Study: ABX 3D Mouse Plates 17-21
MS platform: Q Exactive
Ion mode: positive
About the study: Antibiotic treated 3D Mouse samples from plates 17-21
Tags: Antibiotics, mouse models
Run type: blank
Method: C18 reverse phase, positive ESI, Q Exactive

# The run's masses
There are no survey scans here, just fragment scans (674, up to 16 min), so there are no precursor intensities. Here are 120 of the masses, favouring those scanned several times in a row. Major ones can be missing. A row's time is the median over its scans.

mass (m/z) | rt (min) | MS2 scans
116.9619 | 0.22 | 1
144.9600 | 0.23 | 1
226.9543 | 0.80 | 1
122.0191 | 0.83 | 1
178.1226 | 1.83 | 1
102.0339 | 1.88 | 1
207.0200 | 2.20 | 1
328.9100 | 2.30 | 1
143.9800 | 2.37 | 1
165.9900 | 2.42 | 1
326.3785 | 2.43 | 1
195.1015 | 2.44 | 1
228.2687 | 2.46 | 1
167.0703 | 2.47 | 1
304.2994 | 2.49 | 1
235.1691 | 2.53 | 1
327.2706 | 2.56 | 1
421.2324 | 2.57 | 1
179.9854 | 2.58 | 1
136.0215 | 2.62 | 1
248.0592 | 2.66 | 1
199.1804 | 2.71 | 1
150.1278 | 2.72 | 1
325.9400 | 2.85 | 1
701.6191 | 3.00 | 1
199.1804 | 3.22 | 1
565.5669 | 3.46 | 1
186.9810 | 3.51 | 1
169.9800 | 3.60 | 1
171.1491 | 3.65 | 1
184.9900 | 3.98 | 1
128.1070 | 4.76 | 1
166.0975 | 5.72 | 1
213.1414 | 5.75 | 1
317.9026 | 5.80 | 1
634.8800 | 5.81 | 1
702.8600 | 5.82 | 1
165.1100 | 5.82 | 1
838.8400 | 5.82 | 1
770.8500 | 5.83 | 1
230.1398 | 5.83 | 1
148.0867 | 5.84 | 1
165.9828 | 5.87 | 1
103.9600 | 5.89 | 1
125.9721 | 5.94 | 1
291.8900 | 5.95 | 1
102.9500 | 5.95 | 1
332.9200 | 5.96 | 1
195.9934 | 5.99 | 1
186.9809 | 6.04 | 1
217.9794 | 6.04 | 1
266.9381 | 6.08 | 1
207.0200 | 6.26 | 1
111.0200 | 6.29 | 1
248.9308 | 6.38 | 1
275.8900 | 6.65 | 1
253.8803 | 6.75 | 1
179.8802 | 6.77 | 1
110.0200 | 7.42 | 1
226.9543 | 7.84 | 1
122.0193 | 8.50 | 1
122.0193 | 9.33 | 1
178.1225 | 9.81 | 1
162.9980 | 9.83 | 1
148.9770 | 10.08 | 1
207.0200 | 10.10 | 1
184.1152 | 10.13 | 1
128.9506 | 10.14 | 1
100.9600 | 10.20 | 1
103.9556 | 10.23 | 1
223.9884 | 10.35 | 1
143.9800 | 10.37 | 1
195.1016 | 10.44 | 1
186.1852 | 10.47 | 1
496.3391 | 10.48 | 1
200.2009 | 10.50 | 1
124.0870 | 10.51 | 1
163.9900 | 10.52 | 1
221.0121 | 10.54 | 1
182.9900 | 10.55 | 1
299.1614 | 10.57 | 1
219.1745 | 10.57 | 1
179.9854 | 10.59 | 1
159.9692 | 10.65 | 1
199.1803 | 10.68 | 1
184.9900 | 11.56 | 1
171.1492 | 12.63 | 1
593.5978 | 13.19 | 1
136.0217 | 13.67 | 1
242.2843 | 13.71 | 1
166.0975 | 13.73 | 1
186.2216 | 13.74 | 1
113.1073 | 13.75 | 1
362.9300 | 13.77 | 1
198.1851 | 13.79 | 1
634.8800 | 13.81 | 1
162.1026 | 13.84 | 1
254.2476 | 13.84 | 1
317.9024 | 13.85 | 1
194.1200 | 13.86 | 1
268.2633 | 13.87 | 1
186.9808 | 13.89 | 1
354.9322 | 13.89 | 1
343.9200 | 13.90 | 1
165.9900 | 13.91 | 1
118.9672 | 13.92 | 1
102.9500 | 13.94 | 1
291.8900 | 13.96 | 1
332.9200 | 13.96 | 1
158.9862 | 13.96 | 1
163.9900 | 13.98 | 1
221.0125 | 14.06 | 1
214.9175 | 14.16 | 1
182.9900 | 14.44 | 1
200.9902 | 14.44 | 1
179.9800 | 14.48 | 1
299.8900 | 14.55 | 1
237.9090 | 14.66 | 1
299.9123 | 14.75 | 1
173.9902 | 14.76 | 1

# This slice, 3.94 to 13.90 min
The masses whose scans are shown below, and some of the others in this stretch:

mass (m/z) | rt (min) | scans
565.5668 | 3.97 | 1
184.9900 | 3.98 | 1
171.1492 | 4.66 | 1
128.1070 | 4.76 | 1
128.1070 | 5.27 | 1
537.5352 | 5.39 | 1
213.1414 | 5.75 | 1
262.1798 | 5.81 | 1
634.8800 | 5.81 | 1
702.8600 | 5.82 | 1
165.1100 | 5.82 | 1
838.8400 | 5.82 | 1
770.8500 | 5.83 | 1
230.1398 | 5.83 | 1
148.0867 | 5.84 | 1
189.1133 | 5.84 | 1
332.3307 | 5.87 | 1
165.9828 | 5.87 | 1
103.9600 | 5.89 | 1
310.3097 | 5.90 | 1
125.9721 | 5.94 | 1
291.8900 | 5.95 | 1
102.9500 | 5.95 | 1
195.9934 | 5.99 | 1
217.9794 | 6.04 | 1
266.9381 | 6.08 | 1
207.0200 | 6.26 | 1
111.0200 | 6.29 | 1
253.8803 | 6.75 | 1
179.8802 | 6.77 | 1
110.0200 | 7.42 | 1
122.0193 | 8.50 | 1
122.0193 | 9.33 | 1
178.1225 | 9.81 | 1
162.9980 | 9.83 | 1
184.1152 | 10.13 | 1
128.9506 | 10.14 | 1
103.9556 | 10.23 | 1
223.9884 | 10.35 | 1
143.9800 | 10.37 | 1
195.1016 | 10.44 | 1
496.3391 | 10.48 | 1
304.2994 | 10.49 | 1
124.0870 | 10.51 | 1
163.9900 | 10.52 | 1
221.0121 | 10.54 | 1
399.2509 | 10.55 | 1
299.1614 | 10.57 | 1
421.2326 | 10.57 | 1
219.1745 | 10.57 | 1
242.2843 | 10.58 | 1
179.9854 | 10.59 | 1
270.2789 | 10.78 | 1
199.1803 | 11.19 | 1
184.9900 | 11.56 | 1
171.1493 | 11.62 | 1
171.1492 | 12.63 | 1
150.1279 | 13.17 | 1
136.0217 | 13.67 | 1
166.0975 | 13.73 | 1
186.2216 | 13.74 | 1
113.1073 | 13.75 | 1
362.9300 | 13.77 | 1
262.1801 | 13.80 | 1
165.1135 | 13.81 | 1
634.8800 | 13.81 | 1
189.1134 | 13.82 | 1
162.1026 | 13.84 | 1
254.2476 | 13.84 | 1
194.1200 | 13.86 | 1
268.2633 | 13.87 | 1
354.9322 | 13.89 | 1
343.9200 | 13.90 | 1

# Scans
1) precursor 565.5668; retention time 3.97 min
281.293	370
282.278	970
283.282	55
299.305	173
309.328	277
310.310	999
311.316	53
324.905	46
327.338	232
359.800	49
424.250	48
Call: Likely formula C36H72N2O2 ([M+H]+, ion C36H73N2O2+).
Possible structures for C36H72N2O2 [M+H]+ (probability): N-[2-(hexadecanoylamino)ethyl]octadecanamide, CCCCCCCCCCCCCCCCCC(=O)NCCNC(=O)CCCCCCCCCCCCCCC, p=0.55 | none of these, p=0.45
Peak formulas, by exact mass: 327.338 C20H43N2O+ | 310.310 C20H40NO+ | 309.328 C20H41N2+ | 299.305 C18H39N2O+ | 282.278 C18H36NO+

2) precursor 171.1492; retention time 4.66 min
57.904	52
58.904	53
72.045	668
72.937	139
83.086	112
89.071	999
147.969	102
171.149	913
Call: Likely formula C9H18N2O ([M+H]+, ion C9H19N2O+).
Possible structures for C9H18N2O [M+H]+ (probability): 3-Cyclohexyl-1,1-dimethylurea, CN(C)C(=O)NC1CCCCC1, p=0.29 | none of these, p=0.71
Peak formulas, by exact mass: 171.149 C9H19N2O+ precursor | 89.071 C3H9N2O+ | 83.086 C6H11+ | 72.045 C3H6NO+

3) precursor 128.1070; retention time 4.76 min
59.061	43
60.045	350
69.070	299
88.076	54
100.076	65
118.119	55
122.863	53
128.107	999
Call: Ion formula C7H14NO+; adduct and structure open.
Possible structures for C7H13NO [M+H]+ (probability): N-cyclopentylacetamide, CC(=O)NC1CCCC1, p=0.08 | 2,4,4-trimethyl-5,6-dihydro-1,3-oxazine, CC1=NC(C)(C)CCO1, p=0.04 | none of these, p=0.88
Peak formulas, by exact mass: 128.107 C7H14NO+ precursor | 100.076 C5H10NO+ | 88.076 C4H10NO+ | 69.070 C5H9+ | 60.045 C2H6NO+

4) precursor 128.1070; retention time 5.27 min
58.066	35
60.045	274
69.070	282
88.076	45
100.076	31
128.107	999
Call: Ion formula C7H14NO+; adduct and structure open.
Possible structures for C7H13NO [M+H]+ (probability): N-cyclopentylacetamide, CC(=O)NC1CCCC1, p=0.09 | 2,4,4-trimethyl-5,6-dihydro-1,3-oxazine, CC1=NC(C)(C)CCO1, p=0.04 | none of these, p=0.87
Peak formulas, by exact mass: 128.107 C7H14NO+ precursor | 100.076 C5H10NO+ | 88.076 C4H10NO+ | 69.070 C5H9+ | 60.045 C2H6NO+ | 58.066 C3H8N+

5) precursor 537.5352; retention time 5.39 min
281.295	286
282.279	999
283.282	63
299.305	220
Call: Likely formula C34H68N2O2 ([M+H]+, ion C34H69N2O2+). Likely class: Fatty Acyls.
Possible structures for C34H68N2O2 [M+H]+ (probability): N-[2-(hexadecanoylamino)ethyl]hexadecanamide, CCCCCCCCCCCCCCCC(=O)NCCNC(=O)CCCCCCCCCCCCCCC, p=0.51 | none of these, p=0.49
Peak formulas, by exact mass: 299.305 C18H39N2O+ | 282.279 C18H36NO+ | 281.295 C18H37N2+

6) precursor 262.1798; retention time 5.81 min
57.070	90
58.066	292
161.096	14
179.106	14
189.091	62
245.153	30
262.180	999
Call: Ion formula C16H24NO2+; adduct and structure open.
Peak formulas, by exact mass: 262.180 C16H24NO2+ precursor | 245.153 C16H21O2+ | 189.091 C12H13O2+ | 179.106 C11H15O2+ | 161.096 C11H13O+ | 58.066 C3H8N+ | 57.070 C4H9+

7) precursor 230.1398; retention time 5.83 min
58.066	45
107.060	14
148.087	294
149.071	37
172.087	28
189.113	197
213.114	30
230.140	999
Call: Ion formula C12H16N5+; adduct and structure open. Likely class: Diazines.
Peak formulas, by exact mass: 230.140 C12H16N5+ precursor | 213.114 C12H13N4+ | 189.113 C10H13N4+ | 172.087 C10H10N3+ | 148.087 C8H10N3+ | 107.060 C6H7N2+ | 58.066 C3H8N+

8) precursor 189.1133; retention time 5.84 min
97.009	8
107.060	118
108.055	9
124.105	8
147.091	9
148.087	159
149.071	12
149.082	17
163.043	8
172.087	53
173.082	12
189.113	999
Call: Ion formula C10H13N4+; adduct and structure open. May be an in-source fragment.
Peak formulas, by exact mass: 189.113 C10H13N4+ precursor | 173.082 C9H9N4+ | 172.087 C10H10N3+ | 149.082 C7H9N4+ | 148.087 C8H10N3+ | 147.091 C9H11N2+ | 108.055 C5H6N3+ | 107.060 C6H7N2+

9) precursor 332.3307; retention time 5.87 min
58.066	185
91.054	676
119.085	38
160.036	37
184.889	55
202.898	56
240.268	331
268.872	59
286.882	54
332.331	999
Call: Benzyl-dimethyl-tetradecylammonium, CCCCCCCCCCCCCC[N+](C)(C)Cc1ccccc1 or a close isomer (C23H42N, [M]+). Likely class: Benzene and substituted derivatives.
Possible structures for C23H42N [M]+ (probability): Benzyl-dimethyl-tetradecylammonium, CCCCCCCCCCCCCC[N+](C)(C)Cc1ccccc1, p=0.47 | none of these, p=0.53
Peak formulas, by exact mass: 332.331 C23H42N+ precursor | 240.268 C16H34N+ | 119.085 C9H11+ | 91.054 C7H7+ | 58.066 C3H8N+

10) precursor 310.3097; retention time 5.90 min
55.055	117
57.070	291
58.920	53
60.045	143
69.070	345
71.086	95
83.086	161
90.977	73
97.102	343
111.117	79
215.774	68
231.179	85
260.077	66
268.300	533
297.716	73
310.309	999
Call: Ion formula C20H40NO+; adduct and structure open.
Peak formulas, by exact mass: 310.309 C20H40NO+ precursor | 268.300 C18H38N+ | 111.117 C8H15+ | 97.102 C7H13+ | 83.086 C6H11+ | 71.086 C5H11+ | 69.070 C5H9+ | 60.045 C2H6NO+ | 57.070 C4H9+ | 55.055 C4H7+

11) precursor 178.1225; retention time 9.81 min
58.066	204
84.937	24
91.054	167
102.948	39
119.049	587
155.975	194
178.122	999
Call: Ion formula C11H16NO+; adduct and structure open.
Possible structures for C11H16NO [M]+ (probability): (3-formylphenyl)methyl-trimethylazanium, C[N+](C)(C)Cc1cccc(C=O)c1, p=0.18 | (2-formylphenyl)methyl-trimethylazanium, C[N+](C)(C)Cc1ccccc1C=O, p=0.18 | trimethyl(phenacyl)azanium, C[N+](C)(C)CC(=O)c1ccccc1, p=0.16 | (4-formylphenyl)methyl-trimethylazanium, C[N+](C)(C)Cc1ccc(C=O)cc1, p=0.04 | none of these, p=0.44
Peak formulas, by exact mass: 178.122 C11H16NO+ precursor | 119.049 C8H7O+ | 91.054 C7H7+ | 58.066 C3H8N+

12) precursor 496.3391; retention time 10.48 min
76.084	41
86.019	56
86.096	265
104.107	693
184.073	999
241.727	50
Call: Fragments are those of a lysophosphatidylcholine. Mass fits LPC 16:0, C24H50NO7P, as [M+H]+.
Peak formulas, by exact mass: 184.073 C5H15NO4P+ | 104.107 C5H14NO+ | 86.096 C5H12N+

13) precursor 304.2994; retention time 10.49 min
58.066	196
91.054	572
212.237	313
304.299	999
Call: Benzododecinium, CCCCCCCCCCCC[N+](C)(C)Cc1ccccc1 or a close isomer (C21H38N, [M]+). Likely class: Benzene and substituted derivatives.
Possible structures for C21H38N [M]+ (probability): Benzododecinium, CCCCCCCCCCCC[N+](C)(C)Cc1ccccc1, p=0.48 | none of these, p=0.52
Peak formulas, by exact mass: 304.299 C21H38N+ precursor | 212.237 C14H30N+ | 91.054 C7H7+ | 58.066 C3H8N+

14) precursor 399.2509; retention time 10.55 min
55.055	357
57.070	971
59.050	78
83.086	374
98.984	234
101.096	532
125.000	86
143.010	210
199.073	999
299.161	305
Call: Tri(butoxyethyl)phosphate, CCCCOCCOP(=O)(OCCOCCCC)OCCOCCCC or a close isomer (C18H39O7P, [M+H]+). Likely class: Organic phosphoric acids and derivatives.
Possible structures for C18H39O7P [M+H]+ (probability): Tri(butoxyethyl)phosphate, CCCCOCCOP(=O)(OCCOCCCC)OCCOCCCC, p=0.48 | none of these, p=0.52
Peak formulas, by exact mass: 299.161 C12H28O6P+ | 199.073 C6H16O5P+ | 143.010 C2H8O5P+ | 125.000 C2H6O4P+ | 101.096 C6H13O+ | 98.984 H4O4P+ | 83.086 C6H11+ | 59.050 C3H7O+ | 57.070 C4H9+ | 55.055 C4H7+

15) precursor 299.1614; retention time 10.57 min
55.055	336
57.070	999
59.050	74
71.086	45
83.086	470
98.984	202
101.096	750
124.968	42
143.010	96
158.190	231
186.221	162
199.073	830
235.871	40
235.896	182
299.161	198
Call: Bis(2-butoxyethyl) hydrogen phosphate, C12H27O6P, [M+H]+, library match (level 2). SMILES CCCCOCCOP(=O)(O)OCCOCCCC.
Peak formulas, by exact mass: 299.161 C12H28O6P+ precursor | 199.073 C6H16O5P+ from *OP(=O)(O)OCCOCCCC | 143.010 C2H8O5P+ | 101.096 C6H13O+ from *CCOCCCC | 98.984 H4O4P+ | 83.086 C6H11+ | 59.050 C3H7O+ | 57.070 C4H9+ from *CCCC | 55.055 C4H7+

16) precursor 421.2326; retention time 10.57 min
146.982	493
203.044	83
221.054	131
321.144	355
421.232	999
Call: Elutes with scan 14, and the two masses fit one molecule, C18H39O7P, as [M+H]+ there and [M+Na]+ here. The ion is then C18H39NaO7P+.
Possible structures for C18H39O7P [M+Na]+ (probability): Tri(butoxyethyl)phosphate, CCCCOCCOP(=O)(OCCOCCCC)OCCOCCCC, p=0.10 | none of these, p=0.90
Peak formulas, by exact mass: 421.232 C18H39NaO7P+ precursor | 321.144 C12H27NaO6P+ | 221.054 C6H15NaO5P+ | 203.044 C6H13NaO4P+ | 146.982 C2H5NaO4P+

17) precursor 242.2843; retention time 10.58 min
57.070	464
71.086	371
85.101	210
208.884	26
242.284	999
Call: Ion formula C16H36N+; adduct and structure open. Likely class: Organonitrogen compounds.
Peak formulas, by exact mass: 242.284 C16H36N+ precursor | 85.101 C6H13+ | 71.086 C5H11+ | 57.070 C4H9+

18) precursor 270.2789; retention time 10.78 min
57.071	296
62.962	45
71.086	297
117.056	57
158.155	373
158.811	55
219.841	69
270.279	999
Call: Likely formula C17H35NO ([M+H]+, ion C17H36NO+).
Possible structures for C17H35NO [M+H]+ (probability): N,N-bis(2-ethylhexyl)formamide, CCCCC(CC)CN(C=O)CC(CC)CCCC, p=0.18 | N,N-dioctylformamide, CCCCCCCCN(C=O)CCCCCCCC, p=0.06 | N-octylnonanamide, CCCCCCCCNC(=O)CCCCCCCC, p=0.04 | none of these, p=0.72
Peak formulas, by exact mass: 270.279 C17H36NO+ precursor | 158.155 C9H20NO+ | 71.086 C5H11+ | 57.071 C4H9+

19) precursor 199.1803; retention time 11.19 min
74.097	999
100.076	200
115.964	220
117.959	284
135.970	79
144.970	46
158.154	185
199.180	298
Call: Likely formula C11H22N2O ([M+H]+, ion C11H23N2O+). Likely class: Organic carbonic acids and derivatives.
Possible structures for C11H22N2O [M+H]+ (probability): 3-cyclohexyl-1,1-diethylurea, CCN(CC)C(=O)NC1CCCCC1, p=0.18 | none of these, p=0.82
Peak formulas, by exact mass: 199.180 C11H23N2O+ precursor | 158.154 C9H20NO+ | 100.076 C5H10NO+ | 74.097 C4H12N+

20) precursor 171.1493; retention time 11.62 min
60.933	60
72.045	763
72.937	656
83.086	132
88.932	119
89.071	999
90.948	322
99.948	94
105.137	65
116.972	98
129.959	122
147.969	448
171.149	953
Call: Likely formula C9H18N2O ([M+H]+, ion C9H19N2O+).
Possible structures for C9H18N2O [M+H]+ (probability): 3-Cyclohexyl-1,1-dimethylurea, CN(C)C(=O)NC1CCCCC1, p=0.29 | none of these, p=0.71
Peak formulas, by exact mass: 171.149 C9H19N2O+ precursor | 89.071 C3H9N2O+ | 83.086 C6H11+ | 72.045 C3H6NO+

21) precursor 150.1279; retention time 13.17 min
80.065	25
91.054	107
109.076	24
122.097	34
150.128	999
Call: Ion formula C10H16N+; adduct and structure open.
Peak formulas, by exact mass: 150.128 C10H16N+ precursor | 122.097 C8H12N+ | 91.054 C7H7+

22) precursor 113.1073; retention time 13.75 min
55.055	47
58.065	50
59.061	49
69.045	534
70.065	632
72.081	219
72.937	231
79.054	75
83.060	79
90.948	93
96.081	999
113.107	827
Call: Likely formula C6H12N2 ([M+H]+, ion C6H13N2+).
Peak formulas, by exact mass: 113.107 C6H13N2+ precursor | 96.081 C6H10N+ | 83.060 C4H7N2+ | 72.081 C4H10N+ | 70.065 C4H8N+ | 69.045 C3H5N2+ | 59.061 C2H7N2+ | 58.065 C3H8N+ | 55.055 C4H7+

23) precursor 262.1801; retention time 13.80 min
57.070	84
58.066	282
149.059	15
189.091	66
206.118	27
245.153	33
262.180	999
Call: Ion formula C16H24NO2+; adduct and structure open.
Peak formulas, by exact mass: 262.180 C16H24NO2+ precursor | 245.153 C16H21O2+ | 206.118 C12H16NO2+ | 189.091 C12H13O2+ | 149.059 C9H9O2+ | 58.066 C3H8N+ | 57.070 C4H9+

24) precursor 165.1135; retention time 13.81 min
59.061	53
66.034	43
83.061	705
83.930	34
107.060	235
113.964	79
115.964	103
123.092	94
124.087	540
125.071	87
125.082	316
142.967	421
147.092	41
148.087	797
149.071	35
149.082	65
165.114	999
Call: Ion formula C8H13N4+; adduct and structure open.
Peak formulas, by exact mass: 165.114 C8H13N4+ precursor | 149.082 C7H9N4+ | 148.087 C8H10N3+ | 125.082 C5H9N4+ | 124.087 C6H10N3+ | 123.092 C7H11N2+ | 107.060 C6H7N2+ | 83.061 C4H7N2+ | 66.034 C4H4N+ | 59.061 C2H7N2+

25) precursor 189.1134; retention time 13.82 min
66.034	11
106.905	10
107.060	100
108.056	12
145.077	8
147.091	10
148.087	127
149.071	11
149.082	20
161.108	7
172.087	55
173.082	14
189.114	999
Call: Ion formula C10H13N4+; adduct and structure open.
Peak formulas, by exact mass: 189.114 C10H13N4+ precursor | 173.082 C9H9N4+ | 172.087 C10H10N3+ | 149.082 C7H9N4+ | 148.087 C8H10N3+ | 147.091 C9H11N2+ | 145.077 C9H9N2+ | 108.056 C5H6N3+ | 107.060 C6H7N2+ | 66.034 C4H4N+

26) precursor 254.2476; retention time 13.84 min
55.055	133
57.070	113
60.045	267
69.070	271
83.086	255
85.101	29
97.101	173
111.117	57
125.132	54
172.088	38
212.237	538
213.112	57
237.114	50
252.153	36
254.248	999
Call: Ion formula C16H32NO+; adduct and structure open.
Peak formulas, by exact mass: 254.248 C16H32NO+ precursor | 212.237 C14H30N+ | 125.132 C9H17+ | 111.117 C8H15+ | 97.101 C7H13+ | 85.101 C6H13+ | 83.086 C6H11+ | 69.070 C5H9+ | 60.045 C2H6NO+ | 57.070 C4H9+ | 55.055 C4H7+

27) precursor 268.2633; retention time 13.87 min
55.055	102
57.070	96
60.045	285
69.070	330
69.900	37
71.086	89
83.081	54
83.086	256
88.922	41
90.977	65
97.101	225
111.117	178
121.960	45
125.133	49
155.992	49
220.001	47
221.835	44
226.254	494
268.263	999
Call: Ion formula C17H34NO+; adduct and structure open.
Peak formulas, by exact mass: 268.263 C17H34NO+ precursor | 226.254 C15H32N+ | 125.133 C9H17+ | 111.117 C8H15+ | 97.101 C7H13+ | 83.086 C6H11+ | 71.086 C5H11+ | 69.070 C5H9+ | 60.045 C2H6NO+ | 57.070 C4H9+ | 55.055 C4H7+

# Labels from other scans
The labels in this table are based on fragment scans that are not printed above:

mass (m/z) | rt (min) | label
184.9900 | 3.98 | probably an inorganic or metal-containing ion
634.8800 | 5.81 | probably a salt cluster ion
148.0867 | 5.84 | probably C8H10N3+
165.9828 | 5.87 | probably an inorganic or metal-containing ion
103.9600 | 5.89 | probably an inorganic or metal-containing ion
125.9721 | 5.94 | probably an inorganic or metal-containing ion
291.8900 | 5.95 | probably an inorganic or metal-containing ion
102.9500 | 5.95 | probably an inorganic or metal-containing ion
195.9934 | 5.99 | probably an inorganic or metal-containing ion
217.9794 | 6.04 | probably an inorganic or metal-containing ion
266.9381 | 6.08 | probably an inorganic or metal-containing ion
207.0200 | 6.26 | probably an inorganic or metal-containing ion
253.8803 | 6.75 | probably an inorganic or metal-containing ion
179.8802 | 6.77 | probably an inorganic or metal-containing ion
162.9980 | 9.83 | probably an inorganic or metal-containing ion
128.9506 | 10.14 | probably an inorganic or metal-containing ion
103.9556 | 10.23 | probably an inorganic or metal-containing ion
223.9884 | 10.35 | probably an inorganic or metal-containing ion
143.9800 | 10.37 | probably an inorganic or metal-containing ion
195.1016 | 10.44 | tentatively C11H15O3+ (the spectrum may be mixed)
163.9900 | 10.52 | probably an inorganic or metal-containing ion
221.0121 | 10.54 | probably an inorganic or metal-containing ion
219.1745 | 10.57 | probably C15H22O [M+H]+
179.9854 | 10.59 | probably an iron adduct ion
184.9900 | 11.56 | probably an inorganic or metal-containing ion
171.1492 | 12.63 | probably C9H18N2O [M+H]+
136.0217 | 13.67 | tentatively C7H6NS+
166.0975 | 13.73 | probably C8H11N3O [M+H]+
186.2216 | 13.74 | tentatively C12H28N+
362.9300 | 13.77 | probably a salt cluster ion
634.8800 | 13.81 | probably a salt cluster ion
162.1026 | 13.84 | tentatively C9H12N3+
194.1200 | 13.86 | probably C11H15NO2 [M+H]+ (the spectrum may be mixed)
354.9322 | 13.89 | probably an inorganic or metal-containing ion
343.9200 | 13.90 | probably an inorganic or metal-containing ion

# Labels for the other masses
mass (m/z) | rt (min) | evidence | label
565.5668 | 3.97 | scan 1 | probably C36H72N2O2 [M+H]+
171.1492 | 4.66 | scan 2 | probably C9H18N2O [M+H]+
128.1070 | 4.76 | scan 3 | C7H14NO+
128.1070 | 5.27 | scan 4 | C7H14NO+
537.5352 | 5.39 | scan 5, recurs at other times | probably C34H68N2O2 [M+H]+ (perhaps background, or a peak's tail)
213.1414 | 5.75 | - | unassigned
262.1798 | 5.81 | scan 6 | C16H24NO2+
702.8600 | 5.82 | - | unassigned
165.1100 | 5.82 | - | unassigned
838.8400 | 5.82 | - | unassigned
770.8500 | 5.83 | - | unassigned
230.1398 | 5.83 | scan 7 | C12H16N5+
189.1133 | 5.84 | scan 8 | C10H13N4+
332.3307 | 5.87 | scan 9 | Benzyl-dimethyl-tetradecylammonium or an isomer, C23H42N [M]+, usually a lab contaminant
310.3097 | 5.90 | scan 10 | C20H40NO+
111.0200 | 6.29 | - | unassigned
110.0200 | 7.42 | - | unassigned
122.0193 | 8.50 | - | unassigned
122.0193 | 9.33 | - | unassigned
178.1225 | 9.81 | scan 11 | C11H16NO+
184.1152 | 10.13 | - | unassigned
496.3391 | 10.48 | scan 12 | LPC 16:0, C24H50NO7P [M+H]+
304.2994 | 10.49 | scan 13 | Benzododecinium or an isomer, C21H38N [M]+, usually a lab contaminant
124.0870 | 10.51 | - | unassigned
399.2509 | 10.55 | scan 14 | Tri(butoxyethyl)phosphate or an isomer, C18H39O7P [M+H]+, usually a lab contaminant
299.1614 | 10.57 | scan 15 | putatively Bis(2-butoxyethyl) hydrogen phosphate, C12H27O6P [M+H]+, usually a lab contaminant
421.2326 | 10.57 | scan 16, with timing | probably [M+Na]+ of the molecule that gives 399.2509 (Tri(butoxyethyl)phosphate or an isomer), usually a lab contaminant
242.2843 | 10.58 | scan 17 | C16H36N+
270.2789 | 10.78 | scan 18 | probably C17H35NO [M+H]+
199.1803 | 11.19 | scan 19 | probably C11H22N2O [M+H]+
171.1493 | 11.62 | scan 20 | probably C9H18N2O [M+H]+
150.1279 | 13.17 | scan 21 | C10H16N+
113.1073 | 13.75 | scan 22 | probably C6H12N2 [M+H]+
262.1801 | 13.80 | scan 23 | C16H24NO2+
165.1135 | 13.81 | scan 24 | C8H13N4+
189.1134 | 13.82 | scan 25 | C10H13N4+
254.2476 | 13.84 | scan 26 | C16H32NO+
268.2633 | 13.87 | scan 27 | C17H34NO+

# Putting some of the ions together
- At 10.55 min, 2 masses probably come from one molecule, Tri(butoxyethyl)phosphate or an isomer (C18H39O7P), usually a lab contaminant: 399.2509 [M+H]+ and 421.2326 [M+Na]+.